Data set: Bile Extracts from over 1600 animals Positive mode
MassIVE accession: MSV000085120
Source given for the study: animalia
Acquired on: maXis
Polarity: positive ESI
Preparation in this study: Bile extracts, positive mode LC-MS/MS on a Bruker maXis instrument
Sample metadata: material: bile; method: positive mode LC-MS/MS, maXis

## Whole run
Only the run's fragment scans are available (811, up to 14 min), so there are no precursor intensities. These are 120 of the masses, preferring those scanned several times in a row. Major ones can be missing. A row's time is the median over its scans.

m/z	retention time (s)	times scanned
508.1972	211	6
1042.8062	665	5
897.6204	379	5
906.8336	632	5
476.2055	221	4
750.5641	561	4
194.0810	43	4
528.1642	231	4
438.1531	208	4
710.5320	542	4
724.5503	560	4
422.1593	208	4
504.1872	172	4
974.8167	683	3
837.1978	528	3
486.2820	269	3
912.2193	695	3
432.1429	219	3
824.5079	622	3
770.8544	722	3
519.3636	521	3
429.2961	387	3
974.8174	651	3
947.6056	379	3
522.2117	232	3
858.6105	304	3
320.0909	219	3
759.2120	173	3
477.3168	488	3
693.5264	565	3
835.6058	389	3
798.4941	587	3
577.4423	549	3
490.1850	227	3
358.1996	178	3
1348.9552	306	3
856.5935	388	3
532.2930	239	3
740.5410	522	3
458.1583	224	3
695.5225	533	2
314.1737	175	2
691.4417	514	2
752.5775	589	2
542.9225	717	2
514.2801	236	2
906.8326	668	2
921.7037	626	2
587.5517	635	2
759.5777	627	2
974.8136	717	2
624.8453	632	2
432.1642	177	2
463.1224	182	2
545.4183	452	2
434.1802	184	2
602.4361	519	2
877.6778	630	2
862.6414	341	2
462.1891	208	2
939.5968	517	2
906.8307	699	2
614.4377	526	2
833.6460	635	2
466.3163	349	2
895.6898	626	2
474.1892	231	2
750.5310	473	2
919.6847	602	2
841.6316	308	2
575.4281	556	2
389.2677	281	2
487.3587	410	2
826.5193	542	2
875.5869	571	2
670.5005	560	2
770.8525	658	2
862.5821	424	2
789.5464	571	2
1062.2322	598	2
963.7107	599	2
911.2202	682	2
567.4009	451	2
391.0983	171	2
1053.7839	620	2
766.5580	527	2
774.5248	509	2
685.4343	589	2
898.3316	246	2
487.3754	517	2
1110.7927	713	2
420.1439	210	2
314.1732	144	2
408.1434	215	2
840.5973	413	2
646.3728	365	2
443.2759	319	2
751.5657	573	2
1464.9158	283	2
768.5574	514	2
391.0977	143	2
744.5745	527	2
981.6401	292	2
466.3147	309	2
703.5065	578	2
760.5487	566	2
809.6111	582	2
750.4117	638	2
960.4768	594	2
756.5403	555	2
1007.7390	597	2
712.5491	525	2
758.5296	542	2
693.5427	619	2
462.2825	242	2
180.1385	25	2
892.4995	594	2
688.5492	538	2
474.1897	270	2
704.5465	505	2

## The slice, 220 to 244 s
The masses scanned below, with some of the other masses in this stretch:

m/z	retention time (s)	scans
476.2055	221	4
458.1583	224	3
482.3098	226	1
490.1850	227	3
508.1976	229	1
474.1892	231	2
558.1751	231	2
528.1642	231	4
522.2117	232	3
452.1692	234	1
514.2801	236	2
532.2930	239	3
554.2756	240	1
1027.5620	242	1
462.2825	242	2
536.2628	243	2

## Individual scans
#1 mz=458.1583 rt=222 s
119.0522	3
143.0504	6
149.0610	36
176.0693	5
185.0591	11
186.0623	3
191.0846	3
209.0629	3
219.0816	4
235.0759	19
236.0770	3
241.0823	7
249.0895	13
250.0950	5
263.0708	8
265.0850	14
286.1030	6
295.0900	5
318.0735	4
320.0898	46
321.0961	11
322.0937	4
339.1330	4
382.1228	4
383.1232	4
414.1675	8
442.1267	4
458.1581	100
Mass differences fit CO2 to 414.1675. Tentative formulas, best first: C19H28N3O8S+ 0.54. Top candidate: [M+H]+ of C19H27N3O8S. Under C19H28N3O8S+: fragments: 442.1267 C18H24N3O8S+, 414.1675 C18H28N3O6S+, 383.1232 C17H23N2O6S+, 382.1228 C16H20N3O8+, 286.1030 C11H16N3O6+, 241.0823 C10H13N2O5+, 209.0629 C11H13O2S+, 176.0693 C10H10NO2+, 149.0610 C9H9O2+, 143.0504 C10H7O+, 119.0522 C5H11OS+. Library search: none.

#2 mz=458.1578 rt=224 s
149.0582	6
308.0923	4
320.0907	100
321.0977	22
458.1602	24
Best ion formula, uncertain: C27H24NO6+.
Peaks: m/z 458.1602 C27H24NO6+ precursor; m/z 320.0907 C19H14NO4+; m/z 308.0923 C18H14NO4+; m/z 149.0582 C9H9O2+

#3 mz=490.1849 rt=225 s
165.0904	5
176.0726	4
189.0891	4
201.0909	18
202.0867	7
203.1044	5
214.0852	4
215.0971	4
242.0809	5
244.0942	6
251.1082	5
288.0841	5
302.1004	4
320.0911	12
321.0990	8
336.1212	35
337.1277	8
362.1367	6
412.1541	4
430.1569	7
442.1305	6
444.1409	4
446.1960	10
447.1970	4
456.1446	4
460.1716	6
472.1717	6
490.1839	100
Mass differences fit CO2 to 446.1960, C2H6O to 444.1409. Formula: undetermined. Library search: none.

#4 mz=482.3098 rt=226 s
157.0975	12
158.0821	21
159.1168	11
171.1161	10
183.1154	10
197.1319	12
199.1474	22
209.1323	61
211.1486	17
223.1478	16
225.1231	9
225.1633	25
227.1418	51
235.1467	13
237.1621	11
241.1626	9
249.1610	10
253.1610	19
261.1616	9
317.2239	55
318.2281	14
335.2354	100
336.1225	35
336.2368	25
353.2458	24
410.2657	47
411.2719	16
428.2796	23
Likely formula C26H43NO7 ([M+H]+, ion C26H44NO7+). Likely class: Steroids and steroid derivatives.
Peaks: m/z 428.2796 C26H38NO4+ loss of 3 H2O; m/z 353.2458 C24H33O2+; m/z 335.2354 C24H31O+; m/z 317.2239 C24H29+; m/z 261.1616 C20H21+; m/z 253.1610 C18H21O+; m/z 237.1621 C18H21+; m/z 235.1467 C18H19+; m/z 227.1418 C16H19O+; m/z 225.1633 C17H21+; m/z 223.1478 C17H19+; m/z 211.1486 C16H19+; m/z 209.1323 C16H17+; m/z 199.1474 C15H19+; m/z 197.1319 C15H17+; m/z 183.1154 C14H15+; m/z 171.1161 C13H15+; m/z 159.1168 C12H15+; m/z 158.0821 C7H12NO3+
Ranked candidates for C26H43NO7 [M+H]+: CC(CCC(=O)NCC(=O)O)C1CCC2C3C(O)CC4C(O)C(O)CCC4(C)C3CC(O)C12C, p=0.06; CC(CCC(=O)NCC(=O)O)C1CCC2C3C(O)C(O)C4CC(O)CCC4(C)C3CC(O)C12C (in silico), p=0.05; CC(CCC(=O)NCC(=O)O)C1CCC2C3C(O)CC4CC(O)CC(O)C4(C)C3CC(O)C12C (in silico), p=0.03; none of these, p=0.86

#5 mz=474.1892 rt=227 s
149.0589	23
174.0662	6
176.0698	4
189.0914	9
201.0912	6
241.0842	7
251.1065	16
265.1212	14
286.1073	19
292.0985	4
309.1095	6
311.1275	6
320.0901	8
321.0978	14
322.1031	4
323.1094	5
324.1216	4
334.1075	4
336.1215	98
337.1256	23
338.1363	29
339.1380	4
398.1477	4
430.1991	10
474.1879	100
Mass differences fit CO2 to 430.1991. Tentative formulas, best first: C28H28NO6+ 0.18. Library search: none.

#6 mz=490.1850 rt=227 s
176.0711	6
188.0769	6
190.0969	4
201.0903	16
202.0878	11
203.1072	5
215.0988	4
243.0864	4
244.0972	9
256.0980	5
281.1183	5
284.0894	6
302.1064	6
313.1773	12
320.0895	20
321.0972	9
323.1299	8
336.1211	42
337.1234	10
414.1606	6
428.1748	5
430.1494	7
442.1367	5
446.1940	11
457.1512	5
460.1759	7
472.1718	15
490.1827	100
Mass differences fit CH2O to 460.1759, CO2 to 446.1940. Tentative formulas, best first: C20H32N3O9S+ 0.11. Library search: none.

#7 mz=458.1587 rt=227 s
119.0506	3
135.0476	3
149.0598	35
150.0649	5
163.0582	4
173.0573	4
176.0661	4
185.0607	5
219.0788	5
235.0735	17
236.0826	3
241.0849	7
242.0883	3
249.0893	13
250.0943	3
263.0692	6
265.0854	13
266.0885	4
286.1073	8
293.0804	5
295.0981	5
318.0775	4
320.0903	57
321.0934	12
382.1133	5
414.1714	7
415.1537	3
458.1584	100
Mass differences fit CO2 to 414.1714. Tentative formulas, best first: C19H28N3O8S+ 0.11. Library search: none.

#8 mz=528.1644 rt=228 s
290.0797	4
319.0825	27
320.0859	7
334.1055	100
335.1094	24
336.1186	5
Likely formula C30H25NO8 ([M+H]+, ion C30H26NO8+). Likely class: Benzophenanthridine alkaloids. This scan alone may not settle the call.
Peaks: m/z 334.1055 C20H16NO4+; m/z 319.0825 C16H15O7+; m/z 290.0797 C18H12NO3+

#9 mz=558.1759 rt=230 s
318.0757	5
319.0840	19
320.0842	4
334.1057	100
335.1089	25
Tentative formulas, best first: C31H28NO9+ 0.15. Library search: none.

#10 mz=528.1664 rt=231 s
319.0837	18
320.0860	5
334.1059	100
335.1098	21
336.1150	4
Likely formula C30H25NO8 ([M+H]+, ion C30H26NO8+). Likely class: Benzophenanthridine alkaloids.
Peaks: m/z 334.1059 C20H16NO4+
Ranked candidates for C30H25NO8 [M+H]+: COc1ccc2c(c1OC)C(=O)OC2C1c2c(ccc(O)c2OC)-c2ccc3cc4c(cc3c2N1C)OCO4 (in silico), p=0.11; none of these, p=0.89

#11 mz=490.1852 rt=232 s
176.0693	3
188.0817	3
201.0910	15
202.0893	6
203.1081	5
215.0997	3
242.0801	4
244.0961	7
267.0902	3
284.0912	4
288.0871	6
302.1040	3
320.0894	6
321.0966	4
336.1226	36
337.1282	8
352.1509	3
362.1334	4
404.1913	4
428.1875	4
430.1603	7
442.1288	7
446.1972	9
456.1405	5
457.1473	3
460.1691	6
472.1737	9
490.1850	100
Mass differences fit H2O to 472.1737, CO2 to 446.1972. Tentative formulas, best first: C21H33NO10P+ 0.29. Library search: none.

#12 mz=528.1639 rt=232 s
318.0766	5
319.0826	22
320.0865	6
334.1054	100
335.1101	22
Likely formula C30H25NO8 ([M+H]+, ion C30H26NO8+). Likely class: Benzophenanthridine alkaloids.
Peaks: m/z 334.1054 C20H16NO4+; m/z 319.0826 C16H15O7+; m/z 318.0766 C19H12NO4+
Ranked candidates for C30H25NO8 [M+H]+: COc1ccc2c(c1OC)C(=O)OC2C1c2c(ccc(O)c2OC)-c2ccc3cc4c(cc3c2N1C)OCO4 (in silico), p=0.11; none of these, p=0.89

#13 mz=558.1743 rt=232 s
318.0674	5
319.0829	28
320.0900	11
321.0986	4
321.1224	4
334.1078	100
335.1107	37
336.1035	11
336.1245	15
Tentative formulas, best first: C31H28NO9+ 0.33. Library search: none.

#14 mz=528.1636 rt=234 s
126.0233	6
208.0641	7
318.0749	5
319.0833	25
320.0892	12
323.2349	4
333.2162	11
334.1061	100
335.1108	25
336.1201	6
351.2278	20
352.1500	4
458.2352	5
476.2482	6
Likely formula C30H25NO8 ([M+H]+, ion C30H26NO8+). Likely class: Benzophenanthridine alkaloids. This scan alone may not settle the call.
Peaks: m/z 334.1061 C20H16NO4+; m/z 319.0833 C16H15O7+; m/z 318.0749 C19H12NO4+

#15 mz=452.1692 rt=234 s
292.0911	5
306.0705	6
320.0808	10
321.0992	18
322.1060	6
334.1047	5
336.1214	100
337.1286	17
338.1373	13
Tentative formulas, best first: C25H26NO7+ 0.44; C17H30N3O9S+ 0.09. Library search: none.

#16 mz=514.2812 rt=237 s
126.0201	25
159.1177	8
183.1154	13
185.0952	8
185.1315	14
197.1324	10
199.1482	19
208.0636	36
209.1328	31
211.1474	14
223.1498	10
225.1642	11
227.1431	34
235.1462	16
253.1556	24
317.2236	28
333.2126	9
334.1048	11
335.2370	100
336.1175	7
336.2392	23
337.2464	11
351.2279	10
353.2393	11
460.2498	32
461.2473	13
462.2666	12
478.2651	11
C26H43NO7S, [M+H]+: C12CC(O)C3(C)C(C(C)CCC(=O)NCCS(=O)(=O)O)CCC3C1C(O)CC1CC(=O)CCC12C or an isomer (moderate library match).
Peaks: m/z 478.2651 C26H40NO5S+ loss of 2 H2O; m/z 460.2498 C26H38NO4S+ loss of 3 H2O; m/z 317.2236 C24H29+; m/z 235.1462 C18H19+; m/z 227.1431 C16H19O+; m/z 225.1642 C17H21+; m/z 211.1474 C16H19+; m/z 209.1328 C16H17+; m/z 208.0636 C7H14NO4S+; m/z 199.1482 C15H19+; m/z 197.1324 C15H17+; m/z 185.1315 C14H17+; m/z 185.0952 C13H13O+; m/z 183.1154 C14H15+; m/z 159.1177 C12H15+; m/z 126.0201 C5H4NO3+

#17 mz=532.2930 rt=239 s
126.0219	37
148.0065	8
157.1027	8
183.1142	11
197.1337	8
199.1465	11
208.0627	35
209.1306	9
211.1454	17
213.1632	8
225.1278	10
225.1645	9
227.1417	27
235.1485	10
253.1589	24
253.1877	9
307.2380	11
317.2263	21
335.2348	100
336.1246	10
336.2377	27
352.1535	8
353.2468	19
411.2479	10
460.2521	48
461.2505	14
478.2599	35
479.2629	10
Best ion formula, uncertain: C26H46NO8S+.
Peaks: m/z 478.2599 C26H40NO5S+ loss of 3 H2O; m/z 460.2521 C26H38NO4S+; m/z 353.2468 C24H33O2+; m/z 335.2348 C24H31O+; m/z 317.2263 C24H29+; m/z 253.1589 C18H21O+; m/z 235.1485 C18H19+; m/z 227.1417 C16H19O+; m/z 225.1645 C17H21+; m/z 225.1278 C16H17O+; m/z 213.1632 C16H21+; m/z 209.1306 C16H17+; m/z 199.1465 C15H19+; m/z 157.1027 C12H13+; m/z 148.0065 C4H6NO3S+; m/z 126.0219 C2H8NO3S+

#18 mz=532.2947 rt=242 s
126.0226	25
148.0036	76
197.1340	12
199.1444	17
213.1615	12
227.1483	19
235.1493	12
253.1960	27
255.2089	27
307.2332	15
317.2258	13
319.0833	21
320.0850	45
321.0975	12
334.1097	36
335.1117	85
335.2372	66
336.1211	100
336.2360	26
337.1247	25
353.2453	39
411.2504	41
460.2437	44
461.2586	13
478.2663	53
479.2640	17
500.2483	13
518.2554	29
Best ion formula, uncertain: C26H46NO8S+. Likely class: Steroids and steroid derivatives.
Peaks: m/z 479.2640 C23H43O8S+ loss of C3H3N; m/z 478.2663 C26H40NO5S+ loss of 3 H2O; m/z 461.2586 C23H41O7S+ loss of C3H5NO; m/z 353.2453 C24H33O2+; m/z 321.0975 C13H21O7S+; m/z 319.0833 C13H19O7S+; m/z 317.2258 C24H29+; m/z 255.2089 C19H27+; m/z 227.1483 C13H23OS+; m/z 213.1615 C16H21+; m/z 126.0226 C2H8NO3S+
Ranked candidates for C26H45NO8S [M+H]+: CC(CCC(=O)NCCS(=O)(=O)O)C1CCC2C3C(O)CC4C(O)C(O)CCC4(C)C3CC(O)C12C, p=0.06; CC(CCC(=O)NCCS(=O)(=O)O)C1CCC2C3C(O)C(O)C4CC(O)CCC4(C)C3CC(O)C12C (in silico), p=0.05; CCC12CCC(O)CC1C(O)C(O)C1C3CCC(C(C)CCC(=O)NCCS(=O)(=O)O)C3C(O)CC12, p=0.04; none of these, p=0.85

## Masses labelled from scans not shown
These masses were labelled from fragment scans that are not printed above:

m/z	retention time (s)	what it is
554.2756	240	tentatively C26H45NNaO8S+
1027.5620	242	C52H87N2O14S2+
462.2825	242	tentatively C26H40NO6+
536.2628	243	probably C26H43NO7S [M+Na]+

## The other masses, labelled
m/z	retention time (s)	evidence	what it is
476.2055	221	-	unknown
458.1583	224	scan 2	tentatively C27H24NO6+
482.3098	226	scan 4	probably C26H43NO7 [M+H]+
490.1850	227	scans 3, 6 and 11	unknown
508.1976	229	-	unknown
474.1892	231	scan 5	unknown
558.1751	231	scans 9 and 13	unknown
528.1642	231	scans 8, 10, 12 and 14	probably C30H25NO8 [M+H]+
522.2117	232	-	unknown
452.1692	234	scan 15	unknown
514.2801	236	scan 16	tentatively CC(CCC(=O)NCCS(=O)(=O)O)C1CCC2C3C(O)CC4CC(=O)CCC4(C)C3CC(O)C12C or an isomer, C26H43NO7S [M+H]+
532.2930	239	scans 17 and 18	tentatively C26H46NO8S+